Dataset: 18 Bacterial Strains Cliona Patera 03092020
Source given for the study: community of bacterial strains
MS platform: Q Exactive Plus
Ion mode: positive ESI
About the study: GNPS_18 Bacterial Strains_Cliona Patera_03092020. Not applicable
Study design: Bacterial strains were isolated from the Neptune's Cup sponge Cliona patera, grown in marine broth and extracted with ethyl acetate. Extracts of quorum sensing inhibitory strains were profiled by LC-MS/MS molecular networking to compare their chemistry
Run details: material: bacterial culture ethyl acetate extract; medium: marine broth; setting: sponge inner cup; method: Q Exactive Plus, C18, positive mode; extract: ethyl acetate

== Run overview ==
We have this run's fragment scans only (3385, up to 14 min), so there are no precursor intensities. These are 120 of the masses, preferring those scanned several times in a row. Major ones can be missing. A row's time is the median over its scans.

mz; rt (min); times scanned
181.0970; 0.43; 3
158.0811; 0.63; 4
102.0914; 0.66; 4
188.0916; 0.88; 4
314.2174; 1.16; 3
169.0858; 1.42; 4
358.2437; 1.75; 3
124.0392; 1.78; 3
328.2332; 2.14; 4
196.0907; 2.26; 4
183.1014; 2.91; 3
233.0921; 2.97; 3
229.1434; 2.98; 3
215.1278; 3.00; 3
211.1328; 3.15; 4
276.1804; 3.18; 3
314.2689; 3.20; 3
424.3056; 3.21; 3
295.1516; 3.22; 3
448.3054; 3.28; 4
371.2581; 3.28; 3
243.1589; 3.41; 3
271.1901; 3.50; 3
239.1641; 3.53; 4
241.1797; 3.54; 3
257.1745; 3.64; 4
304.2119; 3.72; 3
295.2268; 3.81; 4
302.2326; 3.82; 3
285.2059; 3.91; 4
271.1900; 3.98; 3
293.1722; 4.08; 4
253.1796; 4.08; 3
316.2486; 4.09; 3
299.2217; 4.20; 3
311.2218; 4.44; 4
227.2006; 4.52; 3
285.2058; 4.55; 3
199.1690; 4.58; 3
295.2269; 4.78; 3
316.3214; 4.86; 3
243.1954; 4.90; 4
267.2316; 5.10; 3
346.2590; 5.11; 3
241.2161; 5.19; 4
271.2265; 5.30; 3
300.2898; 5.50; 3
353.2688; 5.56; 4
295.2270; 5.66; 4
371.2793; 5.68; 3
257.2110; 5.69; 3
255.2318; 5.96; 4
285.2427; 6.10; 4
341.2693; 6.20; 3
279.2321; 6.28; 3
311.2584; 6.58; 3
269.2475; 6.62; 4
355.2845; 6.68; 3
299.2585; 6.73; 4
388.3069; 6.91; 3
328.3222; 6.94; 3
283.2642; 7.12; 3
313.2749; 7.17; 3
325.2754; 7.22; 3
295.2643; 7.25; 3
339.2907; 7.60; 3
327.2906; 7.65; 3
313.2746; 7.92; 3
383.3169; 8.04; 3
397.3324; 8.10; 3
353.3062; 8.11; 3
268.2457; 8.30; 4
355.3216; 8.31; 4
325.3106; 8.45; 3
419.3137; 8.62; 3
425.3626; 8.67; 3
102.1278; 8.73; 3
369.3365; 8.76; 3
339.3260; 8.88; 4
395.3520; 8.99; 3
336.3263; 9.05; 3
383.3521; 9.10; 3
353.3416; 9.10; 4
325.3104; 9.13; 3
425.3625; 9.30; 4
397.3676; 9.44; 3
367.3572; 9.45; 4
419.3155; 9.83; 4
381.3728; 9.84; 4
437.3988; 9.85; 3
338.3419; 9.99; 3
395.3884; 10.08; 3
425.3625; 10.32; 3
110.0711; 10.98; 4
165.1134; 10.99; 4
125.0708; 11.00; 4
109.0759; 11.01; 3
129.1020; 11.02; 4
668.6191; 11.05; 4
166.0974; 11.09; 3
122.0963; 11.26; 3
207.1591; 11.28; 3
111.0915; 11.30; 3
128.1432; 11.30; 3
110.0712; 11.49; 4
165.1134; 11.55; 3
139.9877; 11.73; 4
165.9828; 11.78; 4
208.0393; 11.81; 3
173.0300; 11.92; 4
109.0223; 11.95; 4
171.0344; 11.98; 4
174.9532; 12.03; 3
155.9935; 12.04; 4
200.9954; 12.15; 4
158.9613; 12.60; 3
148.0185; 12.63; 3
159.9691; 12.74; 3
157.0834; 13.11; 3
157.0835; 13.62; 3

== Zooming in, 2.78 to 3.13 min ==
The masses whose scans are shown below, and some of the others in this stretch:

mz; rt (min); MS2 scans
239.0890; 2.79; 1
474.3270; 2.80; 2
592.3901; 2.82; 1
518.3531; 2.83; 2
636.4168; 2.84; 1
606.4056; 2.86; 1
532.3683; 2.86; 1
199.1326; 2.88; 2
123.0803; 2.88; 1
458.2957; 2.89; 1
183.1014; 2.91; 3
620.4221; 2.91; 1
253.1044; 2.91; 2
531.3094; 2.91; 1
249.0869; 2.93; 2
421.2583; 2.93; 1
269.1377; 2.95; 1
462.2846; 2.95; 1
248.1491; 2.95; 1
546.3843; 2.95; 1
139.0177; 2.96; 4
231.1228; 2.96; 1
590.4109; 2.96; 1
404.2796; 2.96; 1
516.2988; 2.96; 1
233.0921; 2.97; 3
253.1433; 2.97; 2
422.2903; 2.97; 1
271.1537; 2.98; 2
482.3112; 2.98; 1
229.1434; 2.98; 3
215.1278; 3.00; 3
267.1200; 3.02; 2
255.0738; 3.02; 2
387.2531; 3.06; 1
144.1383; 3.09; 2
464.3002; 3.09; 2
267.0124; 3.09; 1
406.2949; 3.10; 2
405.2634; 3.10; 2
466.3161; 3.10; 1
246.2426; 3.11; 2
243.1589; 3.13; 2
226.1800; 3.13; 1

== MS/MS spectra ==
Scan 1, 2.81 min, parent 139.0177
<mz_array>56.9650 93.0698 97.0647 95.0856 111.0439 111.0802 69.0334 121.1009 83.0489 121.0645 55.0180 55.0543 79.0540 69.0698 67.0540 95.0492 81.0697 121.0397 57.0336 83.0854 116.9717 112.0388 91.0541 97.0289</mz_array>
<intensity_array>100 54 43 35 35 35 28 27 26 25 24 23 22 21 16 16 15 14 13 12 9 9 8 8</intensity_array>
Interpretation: Likely calcium adduct ion: CaC4H7N2O+. A better scan would help confirm this.

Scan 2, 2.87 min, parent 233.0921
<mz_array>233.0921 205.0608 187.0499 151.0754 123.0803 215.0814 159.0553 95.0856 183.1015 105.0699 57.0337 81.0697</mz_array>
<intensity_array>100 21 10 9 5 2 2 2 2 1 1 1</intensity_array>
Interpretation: Composition C12H13N2O3+; not identified further. Likely class: Diazanaphthalenes.
Assigned peaks: 233.0921: precursor | 215.0814: C12H11N2O2+ | 205.0608: C10H9N2O3+ | 187.0499: C10H7N2O2+ | 159.0553: C9H7N2O+ | 151.0754: C9H11O2+ | 123.0803: C8H11O+ | 105.0699: C8H9+

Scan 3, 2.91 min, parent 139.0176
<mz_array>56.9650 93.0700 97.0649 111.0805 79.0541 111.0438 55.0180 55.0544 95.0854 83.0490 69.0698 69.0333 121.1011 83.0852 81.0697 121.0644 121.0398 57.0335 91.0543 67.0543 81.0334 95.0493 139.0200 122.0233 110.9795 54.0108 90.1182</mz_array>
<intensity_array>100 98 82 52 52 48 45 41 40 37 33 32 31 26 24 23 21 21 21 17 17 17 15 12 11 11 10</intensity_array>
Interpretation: Likely calcium adduct ion: CaC4H7N2O+. A better scan would help confirm this.

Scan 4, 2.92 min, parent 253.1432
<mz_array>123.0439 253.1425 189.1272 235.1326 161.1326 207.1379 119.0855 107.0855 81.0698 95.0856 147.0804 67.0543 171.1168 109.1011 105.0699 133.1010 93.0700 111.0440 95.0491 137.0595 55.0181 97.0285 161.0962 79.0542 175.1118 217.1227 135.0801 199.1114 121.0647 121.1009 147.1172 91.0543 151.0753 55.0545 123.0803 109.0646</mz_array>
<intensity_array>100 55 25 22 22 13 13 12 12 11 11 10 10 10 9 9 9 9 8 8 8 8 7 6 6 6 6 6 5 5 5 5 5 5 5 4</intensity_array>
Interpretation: Composition C14H21O4+; not identified further.
Assigned peaks: 253.1425: precursor | 235.1326: C14H19O3+ | 217.1227: C14H17O2+ | 207.1379: C13H19O2+ | 199.1114: C14H15O+ | 189.1272: C13H17O+ | 175.1118: C12H15O+ | 171.1168: C13H15+ | 161.1326: C12H17+ | 161.0962: C11H13O+ | 151.0753: C9H11O2+ | 147.1172: C11H15+ | 147.0804: C10H11O+ | 137.0595: C8H9O2+ | 135.0801: C9H11O+ | 133.1010: C10H13+ | 123.0803: C8H11O+ | 123.0439: C7H7O2+ | 121.0647: C8H9O+ | 119.0855: C9H11+ | 111.0440: C6H7O2+ | 109.1011: C8H13+ | 109.0646: C7H9O+ | 107.0855: C8H11+ | 105.0699: C8H9+ | 97.0285: C5H5O2+ | 95.0856: C7H11+ | 95.0491: C6H7O+ | 93.0700: C7H9+ | 91.0543: C7H7+ | 81.0698: C6H9+ | 79.0542: C6H7+ | 67.0543: C5H7+ | 55.0545: C4H7+ | 55.0181: C3H3O+

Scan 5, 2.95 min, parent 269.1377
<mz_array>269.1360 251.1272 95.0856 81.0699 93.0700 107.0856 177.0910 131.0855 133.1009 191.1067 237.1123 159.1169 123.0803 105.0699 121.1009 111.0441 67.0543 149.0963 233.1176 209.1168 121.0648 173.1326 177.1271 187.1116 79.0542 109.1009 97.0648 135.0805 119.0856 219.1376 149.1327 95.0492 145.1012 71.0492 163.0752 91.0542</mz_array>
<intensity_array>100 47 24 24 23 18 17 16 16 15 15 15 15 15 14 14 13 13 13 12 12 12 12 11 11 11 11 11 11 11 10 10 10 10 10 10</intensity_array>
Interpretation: Composition C14H21O5+; not identified further. May be an in-source fragment.
Assigned peaks: 269.1360: precursor | 251.1272: C14H19O4+ | 237.1123: C13H17O4+ | 233.1176: C14H17O3+ | 209.1168: C12H17O3+ | 191.1067: C12H15O2+ | 187.1116: C13H15O+ | 177.1271: C12H17O+ | 177.0910: C11H13O2+ | 173.1326: C13H17+ | 163.0752: C10H11O2+ | 159.1169: C12H15+ | 149.1327: C11H17+ | 149.0963: C10H13O+ | 145.1012: C11H13+ | 135.0805: C9H11O+ | 133.1009: C10H13+ | 131.0855: C10H11+ | 123.0803: C8H11O+ | 121.0648: C8H9O+ | 119.0856: C9H11+ | 111.0441: C6H7O2+ | 109.1009: C8H13+ | 107.0856: C8H11+ | 105.0699: C8H9+ | 97.0648: C6H9O+ | 95.0856: C7H11+ | 95.0492: C6H7O+ | 93.0700: C7H9+ | 91.0542: C7H7+ | 81.0699: C6H9+ | 79.0542: C6H7+ | 71.0492: C4H7O+ | 67.0543: C5H7+

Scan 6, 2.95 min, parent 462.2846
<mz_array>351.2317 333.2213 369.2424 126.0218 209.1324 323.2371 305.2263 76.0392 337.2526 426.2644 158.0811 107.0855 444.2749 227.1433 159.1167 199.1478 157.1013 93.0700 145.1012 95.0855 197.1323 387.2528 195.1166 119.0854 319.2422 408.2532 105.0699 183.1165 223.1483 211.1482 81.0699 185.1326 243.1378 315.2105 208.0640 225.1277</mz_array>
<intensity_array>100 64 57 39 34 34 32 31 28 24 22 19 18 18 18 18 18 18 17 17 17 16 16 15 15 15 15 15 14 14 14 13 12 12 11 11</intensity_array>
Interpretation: Likely formula C26H39NO6 ([M+H]+, ion C26H40NO6+). Likely class: Steroids and steroid derivatives.
Candidates for C26H39NO6 [M+H]+, with the chance of each: CC(CCC(=O)NCC(=O)O)C1CCC2C3C(=O)CC4CC(O)CCC4(C)C3CC(=O)C12C (in silico) 0.19 | something else 0.81
Assigned peaks: 444.2749: C26H38NO5+ | 426.2644: C26H36NO4+ | 408.2532: C26H34NO3+ | 387.2528: C24H35O4+ | 369.2424: C24H33O3+ | 351.2317: C24H31O2+ | 337.2526: C24H33O+ | 333.2213: C24H29O+ | 323.2371: C23H31O+ | 319.2422: C24H31+ | 315.2105: C24H27+ | 305.2263: C23H29+ | 243.1378: C16H19O2+ | 227.1433: C16H19O+ | 225.1277: C16H17O+ | 223.1483: C17H19+ | 211.1482: C16H19+ | 209.1324: C16H17+ | 199.1478: C15H19+ | 197.1323: C15H17+ | 195.1166: C15H15+ | 185.1326: C14H17+ | 183.1165: C14H15+ | 159.1167: C12H15+ | 158.0811: C7H12NO3+ | 157.1013: C12H13+ | 145.1012: C11H13+ | 119.0854: C9H11+ | 107.0855: C8H11+ | 105.0699: C8H9+ | 95.0855: C7H11+ | 93.0700: C7H9+ | 81.0699: C6H9+ | 76.0392: C2H6NO2+

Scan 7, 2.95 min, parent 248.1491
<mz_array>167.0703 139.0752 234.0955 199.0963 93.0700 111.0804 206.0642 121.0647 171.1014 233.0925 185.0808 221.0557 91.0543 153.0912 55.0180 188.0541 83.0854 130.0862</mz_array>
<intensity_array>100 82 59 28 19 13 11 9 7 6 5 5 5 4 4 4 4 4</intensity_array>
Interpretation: Likely formula C11H18O5 ([M+NH4]+, ion C11H22NO5+).
Assigned peaks: 199.0963: C10H15O4+ | 185.0808: C9H13O4+ | 171.1014: C9H15O3+ | 167.0703: C9H11O3+ | 153.0912: C9H13O2+ | 139.0752: C8H11O2+ | 121.0647: C8H9O+ | 111.0804: C7H11O+ | 93.0700: C7H9+ | 91.0543: C7H7+ | 55.0180: C3H3O+

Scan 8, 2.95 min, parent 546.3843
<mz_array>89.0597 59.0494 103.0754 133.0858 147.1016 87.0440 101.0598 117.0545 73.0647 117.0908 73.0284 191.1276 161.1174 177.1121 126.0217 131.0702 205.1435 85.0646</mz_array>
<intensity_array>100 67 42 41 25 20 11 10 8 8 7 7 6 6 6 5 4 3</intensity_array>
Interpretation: Ion formula probably C25H56NO11+. Likely class: Organooxygen compounds.
Candidates for C25H52O11 [M+NH4]+, with the chance of each: CCCCOCCOCCOCCOCCOCCOCCOCCOCCOCCOCCOC 0.24 | something else 0.76
Assigned peaks: 191.1276: C9H19O4+ | 177.1121: C8H17O4+ | 161.1174: C8H17O3+ | 147.1016: C7H15O3+ | 133.0858: C6H13O3+ | 131.0702: C6H11O3+ | 117.0908: C6H13O2+ | 117.0545: C5H9O3+ | 103.0754: C5H11O2+ | 101.0598: C5H9O2+ | 89.0597: C4H9O2+ | 87.0440: C4H7O2+ | 73.0647: C4H9O+ | 73.0284: C3H5O2+ | 59.0494: C3H7O+

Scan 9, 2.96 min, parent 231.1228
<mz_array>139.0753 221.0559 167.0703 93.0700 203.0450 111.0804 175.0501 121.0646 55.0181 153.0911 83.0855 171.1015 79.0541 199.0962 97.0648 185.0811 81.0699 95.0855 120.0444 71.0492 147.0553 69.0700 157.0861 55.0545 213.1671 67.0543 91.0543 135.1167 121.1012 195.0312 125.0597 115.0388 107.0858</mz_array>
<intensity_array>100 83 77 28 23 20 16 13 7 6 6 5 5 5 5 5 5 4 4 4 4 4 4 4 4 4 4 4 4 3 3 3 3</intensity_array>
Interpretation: Comes out with scan 7, and the two masses fit one molecule, C11H18O5, as [M+NH4]+ there and [M+H]+ here. That would make the ion C11H19O5+.
Candidates for C11H18O5 [M+H]+, with the chance of each: dimethyl 4-oxononanedioate, COC(=O)CCCCC(=O)CCC(=O)OC 0.33 | dimethyl (2R,5R)-2,5-dimethyl-4-oxoheptanedioate, COC(=O)CC(C)C(=O)CC(C)C(=O)OC 0.05 | something else 0.62
Assigned peaks: 199.0962: C10H15O4+ | 185.0811: C9H13O4+ | 171.1015: C9H15O3+ | 167.0703: C9H11O3+ | 153.0911: C9H13O2+ | 139.0753: C8H11O2+ | 121.0646: C8H9O+ | 111.0804: C7H11O+ | 97.0648: C6H9O+ | 95.0855: C7H11+ | 93.0700: C7H9+ | 83.0855: C6H11+ | 81.0699: C6H9+ | 79.0541: C6H7+ | 55.0181: C3H3O+

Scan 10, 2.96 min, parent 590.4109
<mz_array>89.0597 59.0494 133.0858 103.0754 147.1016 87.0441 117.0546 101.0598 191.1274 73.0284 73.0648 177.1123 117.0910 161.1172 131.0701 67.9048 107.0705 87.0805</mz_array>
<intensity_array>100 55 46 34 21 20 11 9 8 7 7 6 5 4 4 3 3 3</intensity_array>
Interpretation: Likely formula C27H56O12 ([M+NH4]+, ion C27H60NO12+). Likely class: Organooxygen compounds.
Assigned peaks: 191.1274: C9H19O4+ | 177.1123: C8H17O4+ | 161.1172: C8H17O3+ | 147.1016: C7H15O3+ | 133.0858: C6H13O3+ | 131.0701: C6H11O3+ | 117.0910: C6H13O2+ | 117.0546: C5H9O3+ | 103.0754: C5H11O2+ | 101.0598: C5H9O2+ | 89.0597: C4H9O2+ | 87.0441: C4H7O2+ | 73.0648: C4H9O+ | 73.0284: C3H5O2+ | 59.0494: C3H7O+

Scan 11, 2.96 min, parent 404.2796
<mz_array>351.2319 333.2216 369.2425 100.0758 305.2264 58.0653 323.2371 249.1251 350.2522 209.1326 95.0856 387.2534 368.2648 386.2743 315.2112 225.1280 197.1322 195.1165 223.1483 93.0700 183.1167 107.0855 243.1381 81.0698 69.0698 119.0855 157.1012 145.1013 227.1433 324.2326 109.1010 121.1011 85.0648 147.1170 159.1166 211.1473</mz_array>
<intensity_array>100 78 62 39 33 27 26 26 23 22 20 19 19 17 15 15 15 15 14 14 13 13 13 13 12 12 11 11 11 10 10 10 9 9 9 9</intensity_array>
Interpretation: Likely formula C24H37NO4 ([M+H]+, ion C24H38NO4+). Likely class: Steroids and steroid derivatives.
Candidates, with the chance of each: 3,12-Dioxo-5beta-chol-14-en-24-oic Acid, CC(CCC(=O)O)C1CC=C2C3CCC4CC(=O)CCC4(C)C3CC(=O)C21C as [M+NH4]+ 0.11 | CC(CCC(N)=O)C1CCC2C3C(=O)CC4CC(O)CCC4(C)C3CC(=O)C12C as [M+H]+ (in silico) 0.08 | something else 0.81
Assigned peaks: 387.2534: C24H35O4+ | 369.2425: C24H33O3+ | 351.2319: C24H31O2+ | 333.2216: C24H29O+ | 324.2326: C22H30NO+ | 323.2371: C23H31O+ | 315.2112: C24H27+ | 305.2264: C23H29+ | 243.1381: C16H19O2+ | 227.1433: C16H19O+ | 211.1473: C16H19+ | 209.1326: C16H17+ | 197.1322: C15H17+ | 195.1165: C15H15+ | 183.1167: C14H15+ | 159.1166: C12H15+ | 157.1012: C12H13+ | 147.1170: C11H15+ | 145.1013: C11H13+ | 119.0855: C9H11+ | 109.1010: C8H13+ | 107.0855: C8H11+ | 100.0758: C5H10NO+ | 95.0856: C7H11+ | 93.0700: C7H9+ | 85.0648: C5H9O+ | 81.0698: C6H9+ | 69.0698: C5H9+ | 58.0653: C3H8N+

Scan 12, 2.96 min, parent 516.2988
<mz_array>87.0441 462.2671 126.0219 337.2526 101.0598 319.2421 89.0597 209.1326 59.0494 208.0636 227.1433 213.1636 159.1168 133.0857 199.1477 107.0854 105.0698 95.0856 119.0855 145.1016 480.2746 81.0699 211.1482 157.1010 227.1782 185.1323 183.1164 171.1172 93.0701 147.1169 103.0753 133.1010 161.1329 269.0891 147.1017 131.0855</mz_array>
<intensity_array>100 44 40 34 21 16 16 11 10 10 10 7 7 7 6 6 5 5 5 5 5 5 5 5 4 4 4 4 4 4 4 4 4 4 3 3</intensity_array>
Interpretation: Likely formula C26H45NO7S ([M+H]+, ion C26H46NO7S+). Likely class: Steroids and steroid derivatives.
Candidates for C26H45NO7S [M+H]+, with the chance of each: CC(CCC(=O)NCCS(=O)(=O)O)C1CCC2C3(O)CCC4CC(O)CCC4(C)C3CC(O)C12C 0.08 | Taurocholic acid, CC(CCC(=O)NCCS(=O)(=O)O)C1CCC2C3C(O)CC4CC(O)CCC4(C)C3CC(O)C12C 0.07 | something else 0.85
Assigned peaks: 462.2671: C26H40NO4S+ | 337.2526: C24H33O+ | 319.2421: C24H31+ | 227.1433: C16H19O+ | 213.1636: C16H21+ | 211.1482: C16H19+ | 209.1326: C16H17+ | 208.0636: C7H14NO4S+ | 199.1477: C15H19+ | 185.1323: C14H17+ | 183.1164: C14H15+ | 171.1172: C13H15+ | 159.1168: C12H15+ | 157.1010: C12H13+ | 145.1016: C11H13+ | 126.0219: C2H8NO3S+ | 119.0855: C9H11+ | 107.0854: C8H11+ | 105.0698: C8H9+ | 101.0598: C5H9O2+ | 95.0856: C7H11+ | 87.0441: C4H7O2+ | 81.0699: C6H9+ | 59.0494: C3H7O+

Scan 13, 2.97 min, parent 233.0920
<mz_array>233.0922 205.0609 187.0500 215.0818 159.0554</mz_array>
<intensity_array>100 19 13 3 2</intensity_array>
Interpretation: [M+H]+ of C12H12N2O3: nalidixic acid, CCn1cc(C(=O)O)c(=O)c2ccc(C)nc21. Likely class: Diazanaphthalenes.
Candidates for C12H12N2O3 [M+H]+, with the chance of each: nalidixic acid, CCn1cc(C(=O)O)c(=O)c2ccc(C)nc21 0.93 | something else 0.07
Assigned peaks: 233.0922: precursor | 215.0818: C12H11N2O2+ | 205.0609: C10H9N2O3+ | 187.0500: C10H7N2O2+ | 159.0554: C9H7N2O+

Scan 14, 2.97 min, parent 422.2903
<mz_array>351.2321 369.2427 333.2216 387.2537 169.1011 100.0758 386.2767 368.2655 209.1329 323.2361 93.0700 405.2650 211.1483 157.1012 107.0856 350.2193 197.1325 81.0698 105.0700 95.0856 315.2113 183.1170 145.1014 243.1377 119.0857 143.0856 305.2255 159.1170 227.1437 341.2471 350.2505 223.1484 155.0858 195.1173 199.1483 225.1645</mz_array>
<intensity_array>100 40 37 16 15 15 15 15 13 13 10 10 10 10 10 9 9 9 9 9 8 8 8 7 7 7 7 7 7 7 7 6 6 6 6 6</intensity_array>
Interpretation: Composition C24H40NO5+; not identified further. Likely class: Steroids and steroid derivatives.
Assigned peaks: 405.2650: C24H37O5+ | 387.2537: C24H35O4+ | 369.2427: C24H33O3+ | 351.2321: C24H31O2+ | 341.2471: C23H33O2+ | 333.2216: C24H29O+ | 323.2361: C23H31O+ | 305.2255: C23H29+ | 227.1437: C16H19O+ | 225.1645: C17H21+ | 223.1484: C17H19+ | 211.1483: C16H19+ | 209.1329: C16H17+ | 199.1483: C15H19+ | 197.1325: C15H17+ | 195.1173: C15H15+ | 183.1170: C14H15+ | 169.1011: C13H13+ | 159.1170: C12H15+ | 157.1012: C12H13+ | 155.0858: C12H11+ | 145.1014: C11H13+ | 143.0856: C11H11+ | 119.0857: C9H11+ | 107.0856: C8H11+ | 105.0700: C8H9+ | 95.0856: C7H11+ | 93.0700: C7H9+ | 81.0698: C6H9+

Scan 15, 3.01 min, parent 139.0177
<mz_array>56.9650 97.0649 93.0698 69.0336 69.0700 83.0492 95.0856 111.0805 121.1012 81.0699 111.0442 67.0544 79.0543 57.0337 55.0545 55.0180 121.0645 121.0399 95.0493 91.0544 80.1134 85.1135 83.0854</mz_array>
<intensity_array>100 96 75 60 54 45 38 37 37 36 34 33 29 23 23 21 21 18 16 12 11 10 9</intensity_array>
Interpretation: Likely calcium adduct ion: CaC4H7N2O+. A better scan would help confirm this.

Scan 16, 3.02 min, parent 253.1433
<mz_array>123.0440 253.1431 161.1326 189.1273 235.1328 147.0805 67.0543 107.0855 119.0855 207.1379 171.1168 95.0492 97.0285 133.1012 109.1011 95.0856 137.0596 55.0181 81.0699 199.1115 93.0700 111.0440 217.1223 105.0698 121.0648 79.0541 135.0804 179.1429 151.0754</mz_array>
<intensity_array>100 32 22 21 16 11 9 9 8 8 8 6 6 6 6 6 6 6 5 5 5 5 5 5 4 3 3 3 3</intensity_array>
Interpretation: Composition C14H21O4+; not identified further.
Assigned peaks: 253.1431: precursor | 235.1328: C14H19O3+ | 217.1223: C14H17O2+ | 207.1379: C13H19O2+ | 199.1115: C14H15O+ | 189.1273: C13H17O+ | 171.1168: C13H15+ | 161.1326: C12H17+ | 147.0805: C10H11O+ | 137.0596: C8H9O2+ | 133.1012: C10H13+ | 123.0440: C7H7O2+ | 119.0855: C9H11+ | 111.0440: C6H7O2+ | 109.1011: C8H13+ | 107.0855: C8H11+ | 105.0698: C8H9+ | 97.0285: C5H5O2+ | 95.0856: C7H11+ | 95.0492: C6H7O+ | 93.0700: C7H9+ | 81.0699: C6H9+ | 67.0543: C5H7+ | 55.0181: C3H3O+

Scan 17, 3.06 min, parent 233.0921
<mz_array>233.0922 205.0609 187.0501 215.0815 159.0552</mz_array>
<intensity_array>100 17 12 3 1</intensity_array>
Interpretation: [M+H]+ of C12H12N2O3: nalidixic acid, CCn1cc(C(=O)O)c(=O)c2ccc(C)nc21. Likely class: Diazanaphthalenes.
Candidates for C12H12N2O3 [M+H]+, with the chance of each: nalidixic acid, CCn1cc(C(=O)O)c(=O)c2ccc(C)nc21 0.93 | something else 0.07
Assigned peaks: 233.0922: precursor | 215.0815: C12H11N2O2+ | 205.0609: C10H9N2O3+ | 187.0501: C10H7N2O2+ | 159.0552: C9H7N2O+

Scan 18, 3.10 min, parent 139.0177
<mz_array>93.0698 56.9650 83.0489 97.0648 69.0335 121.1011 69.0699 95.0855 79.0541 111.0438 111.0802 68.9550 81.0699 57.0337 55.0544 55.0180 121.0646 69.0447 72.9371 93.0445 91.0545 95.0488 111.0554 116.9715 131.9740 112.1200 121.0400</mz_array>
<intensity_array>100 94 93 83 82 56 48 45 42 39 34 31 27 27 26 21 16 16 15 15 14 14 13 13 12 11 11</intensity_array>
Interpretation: By mass alone: 93.0445 C5H5N2+, 57.0337 C3H5O+, 55.0544 C4H7+.

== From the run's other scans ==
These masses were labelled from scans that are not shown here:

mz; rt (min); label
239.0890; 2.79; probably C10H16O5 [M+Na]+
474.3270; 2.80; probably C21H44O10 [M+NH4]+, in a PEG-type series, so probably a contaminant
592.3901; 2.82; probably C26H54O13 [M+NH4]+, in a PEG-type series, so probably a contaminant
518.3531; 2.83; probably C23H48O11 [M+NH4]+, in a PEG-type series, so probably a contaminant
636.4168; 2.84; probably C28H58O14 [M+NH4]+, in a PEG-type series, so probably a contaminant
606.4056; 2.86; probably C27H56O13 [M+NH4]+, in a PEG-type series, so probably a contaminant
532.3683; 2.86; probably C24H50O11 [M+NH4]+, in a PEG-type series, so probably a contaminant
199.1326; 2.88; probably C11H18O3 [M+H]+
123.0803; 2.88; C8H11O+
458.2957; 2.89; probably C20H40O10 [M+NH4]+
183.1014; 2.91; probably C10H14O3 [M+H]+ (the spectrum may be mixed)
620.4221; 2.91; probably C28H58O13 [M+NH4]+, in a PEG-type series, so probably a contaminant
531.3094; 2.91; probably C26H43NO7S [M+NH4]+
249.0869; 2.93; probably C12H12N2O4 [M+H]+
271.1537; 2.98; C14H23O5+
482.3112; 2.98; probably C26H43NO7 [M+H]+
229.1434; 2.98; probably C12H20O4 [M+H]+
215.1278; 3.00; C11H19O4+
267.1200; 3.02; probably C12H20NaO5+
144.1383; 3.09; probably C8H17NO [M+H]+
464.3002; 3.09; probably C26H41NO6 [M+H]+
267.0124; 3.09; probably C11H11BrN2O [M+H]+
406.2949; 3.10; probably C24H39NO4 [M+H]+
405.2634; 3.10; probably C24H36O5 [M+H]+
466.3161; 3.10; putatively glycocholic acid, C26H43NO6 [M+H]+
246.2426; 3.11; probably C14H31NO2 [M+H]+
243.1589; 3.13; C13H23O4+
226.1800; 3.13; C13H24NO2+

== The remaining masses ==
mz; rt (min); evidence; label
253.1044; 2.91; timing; probably [M+Na]+ of the molecule that gives 231.1228 (C11H18O5)
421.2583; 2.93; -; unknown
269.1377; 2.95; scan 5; C14H21O5+
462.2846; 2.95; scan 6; probably C26H39NO6 [M+H]+
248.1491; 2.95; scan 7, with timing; probably [M+NH4]+ of the molecule that gives 231.1228 (C11H18O5)
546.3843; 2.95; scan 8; tentatively C25H56NO11+
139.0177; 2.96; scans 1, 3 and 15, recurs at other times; probably a calcium adduct ion (perhaps background, or a peak's tail)
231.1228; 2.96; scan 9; probably C11H18O5 [M+H]+
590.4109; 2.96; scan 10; probably C27H56O12 [M+NH4]+
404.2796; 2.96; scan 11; probably C24H37NO4 [M+H]+
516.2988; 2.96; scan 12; probably C26H45NO7S [M+H]+
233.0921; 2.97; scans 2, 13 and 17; nalidixic acid, C12H12N2O3 [M+H]+
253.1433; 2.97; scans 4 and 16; C14H21O4+
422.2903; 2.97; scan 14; C24H40NO5+
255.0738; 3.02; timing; probably [M+Na]+ of the molecule that gives 233.0921 (nalidixic acid)
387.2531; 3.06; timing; probably [M+H-H2O]+ of the molecule that gives 405.2634 (C24H36O5)

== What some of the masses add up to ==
- At 2.96 min, 3 masses probably come from one molecule, C11H18O5: 231.1228 [M+H]+, 253.1044 [M+Na]+ and 248.1491 [M+NH4]+.
- At 2.97 min, 2 masses probably come from one molecule, nalidixic acid (C12H12N2O3): 233.0921 [M+H]+ and 255.0738 [M+Na]+.
- At 3.10 min, 2 masses probably come from one molecule, C24H36O5: 405.2634 [M+H]+ and 387.2531 [M+H-H2O]+.